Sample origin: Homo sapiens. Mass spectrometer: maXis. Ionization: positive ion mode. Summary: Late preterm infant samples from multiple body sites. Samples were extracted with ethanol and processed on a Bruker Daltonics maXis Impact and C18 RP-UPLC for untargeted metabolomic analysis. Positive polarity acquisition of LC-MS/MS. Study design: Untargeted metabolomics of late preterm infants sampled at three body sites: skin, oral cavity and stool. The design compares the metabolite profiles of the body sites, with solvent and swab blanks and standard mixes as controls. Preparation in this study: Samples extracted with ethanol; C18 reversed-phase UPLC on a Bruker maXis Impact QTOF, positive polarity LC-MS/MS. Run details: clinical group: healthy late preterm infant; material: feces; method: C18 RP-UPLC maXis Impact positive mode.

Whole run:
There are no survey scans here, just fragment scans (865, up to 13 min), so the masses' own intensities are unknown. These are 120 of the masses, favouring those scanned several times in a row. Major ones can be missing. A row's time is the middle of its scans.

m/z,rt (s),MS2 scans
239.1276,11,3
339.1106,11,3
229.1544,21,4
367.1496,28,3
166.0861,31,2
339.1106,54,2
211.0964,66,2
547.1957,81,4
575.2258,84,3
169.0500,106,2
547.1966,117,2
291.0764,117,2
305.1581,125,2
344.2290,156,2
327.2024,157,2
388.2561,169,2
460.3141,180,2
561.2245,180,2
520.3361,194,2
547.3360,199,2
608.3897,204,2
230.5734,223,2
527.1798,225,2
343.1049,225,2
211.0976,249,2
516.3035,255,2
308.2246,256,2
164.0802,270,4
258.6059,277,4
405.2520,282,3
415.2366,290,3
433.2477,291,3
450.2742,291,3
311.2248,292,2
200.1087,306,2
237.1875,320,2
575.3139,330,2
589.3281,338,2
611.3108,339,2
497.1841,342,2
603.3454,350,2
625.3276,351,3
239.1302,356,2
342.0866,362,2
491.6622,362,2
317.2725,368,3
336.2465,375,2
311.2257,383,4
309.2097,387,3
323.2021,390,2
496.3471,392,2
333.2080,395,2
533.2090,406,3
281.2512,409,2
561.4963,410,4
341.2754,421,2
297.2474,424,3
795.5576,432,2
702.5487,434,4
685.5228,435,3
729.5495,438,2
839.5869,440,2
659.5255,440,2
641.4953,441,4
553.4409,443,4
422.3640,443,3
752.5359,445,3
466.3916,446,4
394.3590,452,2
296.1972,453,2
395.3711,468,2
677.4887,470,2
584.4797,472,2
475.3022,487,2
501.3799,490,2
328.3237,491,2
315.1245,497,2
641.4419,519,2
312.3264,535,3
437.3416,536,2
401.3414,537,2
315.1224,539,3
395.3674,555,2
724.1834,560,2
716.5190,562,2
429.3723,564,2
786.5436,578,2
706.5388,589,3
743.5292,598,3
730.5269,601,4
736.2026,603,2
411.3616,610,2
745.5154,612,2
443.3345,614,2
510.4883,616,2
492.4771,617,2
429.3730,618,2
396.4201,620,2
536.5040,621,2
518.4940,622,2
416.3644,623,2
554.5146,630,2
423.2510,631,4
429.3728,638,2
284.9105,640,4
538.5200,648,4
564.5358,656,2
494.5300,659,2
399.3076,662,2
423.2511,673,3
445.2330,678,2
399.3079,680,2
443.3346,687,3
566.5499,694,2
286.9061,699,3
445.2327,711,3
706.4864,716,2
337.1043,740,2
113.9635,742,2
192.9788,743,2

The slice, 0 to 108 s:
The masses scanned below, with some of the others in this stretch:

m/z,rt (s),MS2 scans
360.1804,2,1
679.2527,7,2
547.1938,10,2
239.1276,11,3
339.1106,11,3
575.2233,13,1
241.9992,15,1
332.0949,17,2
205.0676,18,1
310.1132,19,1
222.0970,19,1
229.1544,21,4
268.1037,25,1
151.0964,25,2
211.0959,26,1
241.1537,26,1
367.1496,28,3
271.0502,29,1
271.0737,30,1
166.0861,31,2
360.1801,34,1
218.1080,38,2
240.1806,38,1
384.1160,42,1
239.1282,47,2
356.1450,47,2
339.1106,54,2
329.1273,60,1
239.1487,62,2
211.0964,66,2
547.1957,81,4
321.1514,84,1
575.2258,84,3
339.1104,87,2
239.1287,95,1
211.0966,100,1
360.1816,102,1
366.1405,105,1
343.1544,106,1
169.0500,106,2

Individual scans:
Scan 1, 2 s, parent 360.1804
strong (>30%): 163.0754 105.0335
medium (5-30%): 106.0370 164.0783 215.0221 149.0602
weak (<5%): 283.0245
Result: [M+NH4]+ of C20H22O5; best candidate, uncertain: Di(propylene glycol) dibenzoate, CC(COCC(C)OC(=O)c1ccccc1)OC(=O)c1ccccc1.
Ranked candidates for C20H22O5 [M+NH4]+: 0.63 Di(propylene glycol) dibenzoate, CC(COCC(C)OC(=O)c1ccccc1)OC(=O)c1ccccc1; 0.14 2-(2-benzoyloxypropoxy)propyl benzoate, CC(COC(=O)c1ccccc1)OCC(C)OC(=O)c1ccccc1; 0.06 2-(1-benzoyloxypropan-2-yloxy)propyl benzoate, CC(COC(=O)c1ccccc1)OC(C)COC(=O)c1ccccc1; 0.04 3-(3-benzoyloxypropoxy)propyl benzoate, O=C(OCCCOCCCOC(=O)c1ccccc1)c1ccccc1; 0.13 not listed
Annotated peaks: m/z 105.0335 C7H5O+; m/z 149.0602 C9H9O2+; m/z 163.0754 C10H11O2+

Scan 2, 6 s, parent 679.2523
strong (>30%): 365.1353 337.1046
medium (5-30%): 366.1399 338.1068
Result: Candidate ion formulas, none certain: C40H39O10+, score 0.13.

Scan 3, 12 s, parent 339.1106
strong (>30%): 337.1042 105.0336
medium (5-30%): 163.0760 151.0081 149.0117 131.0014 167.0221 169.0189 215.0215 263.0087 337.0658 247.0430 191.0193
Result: [M+Na]+ of C18H18O5; best candidate, uncertain: Diethylene glycol dibenzoate, O=C(OCCOCCOC(=O)c1ccccc1)c1ccccc1. What was isolated is the M+2 isotope of that ion.

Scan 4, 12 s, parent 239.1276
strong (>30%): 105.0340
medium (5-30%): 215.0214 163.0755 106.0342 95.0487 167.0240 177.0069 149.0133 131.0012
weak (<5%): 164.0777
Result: C13H19O4+; most likely C13H18O4 as [M+H]+. No structure assigned. This scan alone may not settle the call.
Annotated peaks: m/z 95.0487 C6H7O+; m/z 105.0340 C7H5O+; m/z 163.0755 C10H11O2+

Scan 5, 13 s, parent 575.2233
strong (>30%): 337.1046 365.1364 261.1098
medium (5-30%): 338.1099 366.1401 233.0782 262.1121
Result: C31H36NaO9+; most likely C31H36O9 as [M+Na]+. No structure assigned.
Annotated peaks: m/z 233.0782 C11H14NaO4+

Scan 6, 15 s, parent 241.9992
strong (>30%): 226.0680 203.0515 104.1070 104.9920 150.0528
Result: Reads as inorganic or metal-containing ion. This scan alone may not settle the call.

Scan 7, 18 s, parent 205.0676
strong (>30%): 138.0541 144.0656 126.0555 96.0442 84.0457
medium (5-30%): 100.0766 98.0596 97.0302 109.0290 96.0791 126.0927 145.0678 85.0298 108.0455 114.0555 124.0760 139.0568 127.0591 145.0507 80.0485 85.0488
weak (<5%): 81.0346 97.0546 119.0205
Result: Tentative composition C6H14NaO6+. This scan alone may not settle the call. Some main peaks are unassigned, so the spectrum may be mixed.

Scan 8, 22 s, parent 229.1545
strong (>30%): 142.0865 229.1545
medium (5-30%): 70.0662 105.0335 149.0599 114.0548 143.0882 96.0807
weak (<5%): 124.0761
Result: [M]+ of C11H21N2O3; best candidate, uncertain: Tmap, CC(C(=O)N1CCCC1C(=O)[O-])[N+](C)(C)C.
Ranked candidates: 0.65 Tmap, CC(C(=O)N1CCCC1C(=O)[O-])[N+](C)(C)C as [M]+; 0.03 C[N+](C)(C)CCC(=O)N1CCCC1C(=O)O as [M]+ (in silico); 0.32 not listed
Annotated peaks: m/z 70.0662 C4H8N+; m/z 96.0807 C6H10N+; m/z 105.0335 C7H5O+; m/z 114.0548 C5H8NO2+; m/z 124.0761 C7H10NO+; m/z 142.0865 C7H12NO2+; m/z 229.1545 C11H21N2O3+ precursor

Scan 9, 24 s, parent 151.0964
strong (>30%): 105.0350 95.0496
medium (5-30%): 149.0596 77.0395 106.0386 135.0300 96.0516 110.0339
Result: Composition C6H15O4+; not identified further. Some main peaks are unassigned, so the spectrum may be mixed.

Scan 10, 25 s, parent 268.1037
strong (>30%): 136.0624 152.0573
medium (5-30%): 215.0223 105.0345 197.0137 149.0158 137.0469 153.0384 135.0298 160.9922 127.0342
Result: [M+H]+ of C10H13N5O4; probably Adenosine, Nc1ncnc2c1ncn2C1OC(CO)C(O)C1O or a near isomer.
Ranked candidates for C10H13N5O4 [M+H]+: 0.39 Adenosine, Nc1ncnc2c1ncn2C1OC(CO)C(O)C1O; 0.61 not listed
Annotated peaks: m/z 105.0345 C7H5O+; m/z 135.0298 C5H3N4O+; m/z 136.0624 C5H6N5+; m/z 137.0469 C5H5N4O+; m/z 152.0573 C5H6N5O+

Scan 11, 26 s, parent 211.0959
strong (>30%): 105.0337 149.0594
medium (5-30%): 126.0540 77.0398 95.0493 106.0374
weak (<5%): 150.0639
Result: [M+H]+ of C11H14O4, probably 2-(2-Hydroxyethoxy)ethyl benzoate, O=C(OCCOCCO)c1ccccc1.
Ranked candidates for C11H14O4 [M+H]+: 0.74 2-(2-Hydroxyethoxy)ethyl benzoate, O=C(OCCOCCO)c1ccccc1; 0.26 not listed
Annotated peaks: m/z 77.0398 C6H5+ phenyl; m/z 95.0493 C6H7O+; m/z 105.0337 C7H5O+ benzoyl; m/z 149.0594 C9H9O2+ (*CCOC(=O)c1ccccc1)

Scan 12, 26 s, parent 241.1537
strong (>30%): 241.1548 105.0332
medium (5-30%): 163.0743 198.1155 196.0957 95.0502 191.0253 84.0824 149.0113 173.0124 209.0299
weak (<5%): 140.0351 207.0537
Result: Tentative composition C12H21N2O3+. Class: Benzene and substituted derivatives.
Annotated peaks: m/z 84.0824 C5H10N+; m/z 95.0502 C6H7O+; m/z 105.0332 C7H5O+; m/z 140.0351 C6H6NO3+; m/z 163.0743 C10H11O2+; m/z 196.0957 C10H14NO3+; m/z 241.1548 C12H21N2O3+ precursor

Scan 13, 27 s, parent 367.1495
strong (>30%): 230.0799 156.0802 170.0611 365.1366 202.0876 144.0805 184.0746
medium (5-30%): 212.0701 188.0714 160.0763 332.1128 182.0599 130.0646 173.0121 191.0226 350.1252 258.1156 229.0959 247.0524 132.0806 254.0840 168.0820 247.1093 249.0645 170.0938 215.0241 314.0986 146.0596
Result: Precursor loses NH3 to 350.1252, H2O + NH3 to 332.1128. Candidate ion formulas, none certain: C17H23N2O7+, score 0.48.

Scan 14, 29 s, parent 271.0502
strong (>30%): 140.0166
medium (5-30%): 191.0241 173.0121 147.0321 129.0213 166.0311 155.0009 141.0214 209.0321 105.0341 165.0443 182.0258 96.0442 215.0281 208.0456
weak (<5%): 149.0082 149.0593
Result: Candidate ion formulas, none certain: C9H11N4O4S+, score 0.55. Top candidate: [M+H]+ of C9H10N4O4S. If C9H11N4O4S+: peaks explained: 191.0241 C4H7N4O3S+, 173.0121 C4H5N4O2S+, 155.0009 C4H3N4OS+, 140.0166 C6H6NOS+, 105.0341 C7H5O+, 96.0442 C5H6NO+.

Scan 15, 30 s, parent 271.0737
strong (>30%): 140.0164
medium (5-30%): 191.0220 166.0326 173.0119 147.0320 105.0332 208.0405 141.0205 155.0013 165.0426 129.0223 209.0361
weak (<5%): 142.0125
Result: [M+H]+ of C11H14N2O4S; best candidate, uncertain: 3-(Cystein-S-yl)paracetamol, CC(=O)Nc1ccc(O)c(SCC(N)C(=O)O)c1. This scan alone may not settle the call.
Ranked candidates for C11H14N2O4S [M+H]+: 0.60 3-(Cystein-S-yl)paracetamol, CC(=O)Nc1ccc(O)c(SCC(N)C(=O)O)c1; 0.40 not listed
Annotated peaks: m/z 105.0332 C7H5O+; m/z 140.0164 C6H6NOS+; m/z 142.0125 C5H4NO4+; m/z 166.0326 C8H8NOS+; m/z 209.0361 C9H9N2O2S+

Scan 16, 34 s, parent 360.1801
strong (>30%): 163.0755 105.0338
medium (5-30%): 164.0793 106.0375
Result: [M+NH4]+ of C20H22O5; best candidate, uncertain: Di(propylene glycol) dibenzoate, CC(COCC(C)OC(=O)c1ccccc1)OC(=O)c1ccccc1. Class: Benzene and substituted derivatives.
Ranked candidates for C20H22O5 [M+NH4]+: 0.63 Di(propylene glycol) dibenzoate, CC(COCC(C)OC(=O)c1ccccc1)OC(=O)c1ccccc1; 0.14 2-(2-benzoyloxypropoxy)propyl benzoate, CC(COC(=O)c1ccccc1)OCC(C)OC(=O)c1ccccc1; 0.06 2-(1-benzoyloxypropan-2-yloxy)propyl benzoate, CC(COC(=O)c1ccccc1)OC(C)COC(=O)c1ccccc1; 0.04 3-(3-benzoyloxypropoxy)propyl benzoate, O=C(OCCCOCCCOC(=O)c1ccccc1)c1ccccc1; 0.13 not listed
Annotated peaks: m/z 105.0338 C7H5O+; m/z 163.0755 C10H11O2+

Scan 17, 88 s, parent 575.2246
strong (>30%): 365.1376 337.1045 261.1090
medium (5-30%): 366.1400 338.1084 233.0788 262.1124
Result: C31H36NaO9+; most likely C31H36O9 as [M+Na]+. No structure assigned.
Annotated peaks: m/z 261.1090 C13H18NaO4+

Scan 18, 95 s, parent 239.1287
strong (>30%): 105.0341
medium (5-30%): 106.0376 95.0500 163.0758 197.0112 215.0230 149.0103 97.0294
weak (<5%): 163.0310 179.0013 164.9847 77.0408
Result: C13H19O4+; most likely C13H18O4 as [M+H]+. No structure assigned. Class: Benzene and substituted derivatives. This scan alone may not settle the call.
Ranked candidates for C13H18O4 [M+H]+: 0.06 1-(2-hydroxypropoxy)propan-2-yl benzoate, CC(O)COCC(C)OC(=O)c1ccccc1; 0.05 2-(2-hydroxypropoxy)propyl benzoate, CC(O)COC(C)COC(=O)c1ccccc1; 0.04 3-(3-hydroxypropoxy)propyl benzoate, O=C(OCCCOCCCO)c1ccccc1; 0.85 not listed
Annotated peaks: m/z 95.0500 C6H7O+; m/z 97.0294 C5H5O2+; m/z 105.0341 C7H5O+; m/z 163.0758 C10H11O2+

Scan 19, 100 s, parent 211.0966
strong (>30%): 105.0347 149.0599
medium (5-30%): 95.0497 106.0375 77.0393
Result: [M+H]+ of C11H14O4, probably 2-(2-Hydroxyethoxy)ethyl benzoate, O=C(OCCOCCO)c1ccccc1.
Ranked candidates for C11H14O4 [M+H]+: 0.75 2-(2-Hydroxyethoxy)ethyl benzoate, O=C(OCCOCCO)c1ccccc1; 0.25 not listed
Annotated peaks: m/z 77.0393 C6H5+ phenyl; m/z 95.0497 C6H7O+; m/z 105.0347 C7H5O+ benzoyl; m/z 149.0599 C9H9O2+ (*CCOC(=O)c1ccccc1)

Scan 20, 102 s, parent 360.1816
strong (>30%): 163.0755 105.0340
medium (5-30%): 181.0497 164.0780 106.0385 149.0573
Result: [M+NH4]+ of C20H22O5; best candidate, uncertain: Di(propylene glycol) dibenzoate, CC(COCC(C)OC(=O)c1ccccc1)OC(=O)c1ccccc1.
Ranked candidates for C20H22O5 [M+NH4]+: 0.62 Di(propylene glycol) dibenzoate, CC(COCC(C)OC(=O)c1ccccc1)OC(=O)c1ccccc1; 0.14 2-(2-benzoyloxypropoxy)propyl benzoate, CC(COC(=O)c1ccccc1)OCC(C)OC(=O)c1ccccc1; 0.06 2-(1-benzoyloxypropan-2-yloxy)propyl benzoate, CC(COC(=O)c1ccccc1)OC(C)COC(=O)c1ccccc1; 0.04 3-(3-benzoyloxypropoxy)propyl benzoate, O=C(OCCCOCCCOC(=O)c1ccccc1)c1ccccc1; 0.14 not listed
Annotated peaks: m/z 105.0340 C7H5O+; m/z 163.0755 C10H11O2+; m/z 181.0497 C9H9O4+

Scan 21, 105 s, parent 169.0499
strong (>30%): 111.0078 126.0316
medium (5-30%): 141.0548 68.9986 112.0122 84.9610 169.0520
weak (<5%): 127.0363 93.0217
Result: [M+H]+ of C8H8O4; best candidate, uncertain: 2,6-Dimethoxyquinone, COC1=CC(=O)C=C(OC)C1=O. Class: Organooxygen compounds.
Ranked candidates for C8H8O4 [M+H]+: 0.60 2,6-Dimethoxyquinone, COC1=CC(=O)C=C(OC)C1=O; 0.14 2,5-Dimethoxy-1,4-benzoquinone, COC1=CC(=O)C(OC)=CC1=O; 0.05 4,5-dimethoxycyclohexa-3,5-diene-1,2-dione, COC1=CC(=O)C(=O)C=C1OC; 0.04 3,5-dimethoxycyclohexa-3,5-diene-1,2-dione, COC1=CC(=O)C(=O)C(OC)=C1; 0.17 not listed
Annotated peaks: m/z 68.9986 C3HO2+; m/z 111.0078 C5H3O3+; m/z 141.0548 C7H9O3+; m/z 169.0520 C8H9O4+ precursor

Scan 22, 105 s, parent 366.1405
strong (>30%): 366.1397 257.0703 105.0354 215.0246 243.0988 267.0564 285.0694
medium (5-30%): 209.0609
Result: Tentative composition C20H22NaO5+. What was isolated is the M+1 isotope of that ion.

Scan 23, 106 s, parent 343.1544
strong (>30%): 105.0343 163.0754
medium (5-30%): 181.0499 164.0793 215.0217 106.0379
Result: [M+H]+ of C20H22O5; best candidate, uncertain: Di(propylene glycol) dibenzoate, CC(COCC(C)OC(=O)c1ccccc1)OC(=O)c1ccccc1.
Ranked candidates for C20H22O5 [M+H]+: 0.59 Di(propylene glycol) dibenzoate, CC(COCC(C)OC(=O)c1ccccc1)OC(=O)c1ccccc1; 0.11 2-(2-benzoyloxypropoxy)propyl benzoate, CC(COC(=O)c1ccccc1)OCC(C)OC(=O)c1ccccc1; 0.10 3-(3-benzoyloxypropoxy)propyl benzoate, O=C(OCCCOCCCOC(=O)c1ccccc1)c1ccccc1; 0.09 2-(1-benzoyloxypropan-2-yloxy)propyl benzoate, CC(COC(=O)c1ccccc1)OC(C)COC(=O)c1ccccc1; 0.11 not listed
Annotated peaks: m/z 105.0343 C7H5O+; m/z 163.0754 C10H11O2+; m/z 181.0499 C9H9O4+

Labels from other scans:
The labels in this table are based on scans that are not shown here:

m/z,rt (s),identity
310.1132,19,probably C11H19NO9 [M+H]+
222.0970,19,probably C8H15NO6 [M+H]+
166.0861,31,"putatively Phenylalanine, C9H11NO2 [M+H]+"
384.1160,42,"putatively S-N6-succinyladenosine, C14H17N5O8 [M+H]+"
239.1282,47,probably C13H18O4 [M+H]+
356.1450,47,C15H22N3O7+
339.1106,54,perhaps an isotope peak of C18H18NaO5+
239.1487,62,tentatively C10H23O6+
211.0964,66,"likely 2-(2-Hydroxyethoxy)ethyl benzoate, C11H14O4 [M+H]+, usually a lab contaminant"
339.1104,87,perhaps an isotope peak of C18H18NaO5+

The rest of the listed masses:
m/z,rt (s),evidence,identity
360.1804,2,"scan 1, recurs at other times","tentatively Di(propylene glycol) dibenzoate, C20H22O5 [M+NH4]+, usually a lab contaminant (perhaps background, or a peak's tail)"
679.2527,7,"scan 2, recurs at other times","unknown (perhaps background, or a peak's tail)"
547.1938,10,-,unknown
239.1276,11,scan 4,probably C13H18O4 [M+H]+
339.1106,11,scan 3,perhaps an isotope peak of C18H18NaO5+
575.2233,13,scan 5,probably C31H36O9 [M+Na]+
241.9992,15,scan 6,probably an inorganic or metal-containing ion
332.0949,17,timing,probably [M+Na]+ of the molecule that gives 310.1132 (C11H19NO9)
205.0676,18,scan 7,tentatively C6H14NaO6+ (the spectrum may be mixed)
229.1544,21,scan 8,"tentatively Tmap, C11H21N2O3 [M]+"
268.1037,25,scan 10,"likely Adenosine or an isomer, C10H13N5O4 [M+H]+"
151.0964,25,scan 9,probably C6H15O4+ (the spectrum may be mixed)
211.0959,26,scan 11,"likely 2-(2-Hydroxyethoxy)ethyl benzoate, C11H14O4 [M+H]+, usually a lab contaminant"
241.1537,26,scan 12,tentatively C12H21N2O3+
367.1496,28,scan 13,unknown
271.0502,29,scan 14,unknown
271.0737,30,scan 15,"tentatively 3-(Cystein-S-yl)paracetamol, C11H14N2O4S [M+H]+"
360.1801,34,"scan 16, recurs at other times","tentatively Di(propylene glycol) dibenzoate, C20H22O5 [M+NH4]+, usually a lab contaminant (perhaps background, or a peak's tail)"
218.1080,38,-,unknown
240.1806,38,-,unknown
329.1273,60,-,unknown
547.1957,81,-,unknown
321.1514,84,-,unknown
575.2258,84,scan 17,probably C31H36O9 [M+Na]+
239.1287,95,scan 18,probably C13H18O4 [M+H]+
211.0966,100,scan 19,"likely 2-(2-Hydroxyethoxy)ethyl benzoate, C11H14O4 [M+H]+, usually a lab contaminant"
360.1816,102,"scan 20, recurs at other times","tentatively Di(propylene glycol) dibenzoate, C20H22O5 [M+NH4]+, usually a lab contaminant (perhaps background, or a peak's tail)"
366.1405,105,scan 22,perhaps an isotope peak of C20H22NaO5+
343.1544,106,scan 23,"tentatively Di(propylene glycol) dibenzoate, C20H22O5 [M+H]+, usually a lab contaminant"
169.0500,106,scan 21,"tentatively 2,6-Dimethoxyquinone, C8H8O4 [M+H]+"

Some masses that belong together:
- At 19 s, 2 masses probably come from one molecule, C11H19NO9: 310.1132 [M+H]+ and 332.0949 [M+Na]+.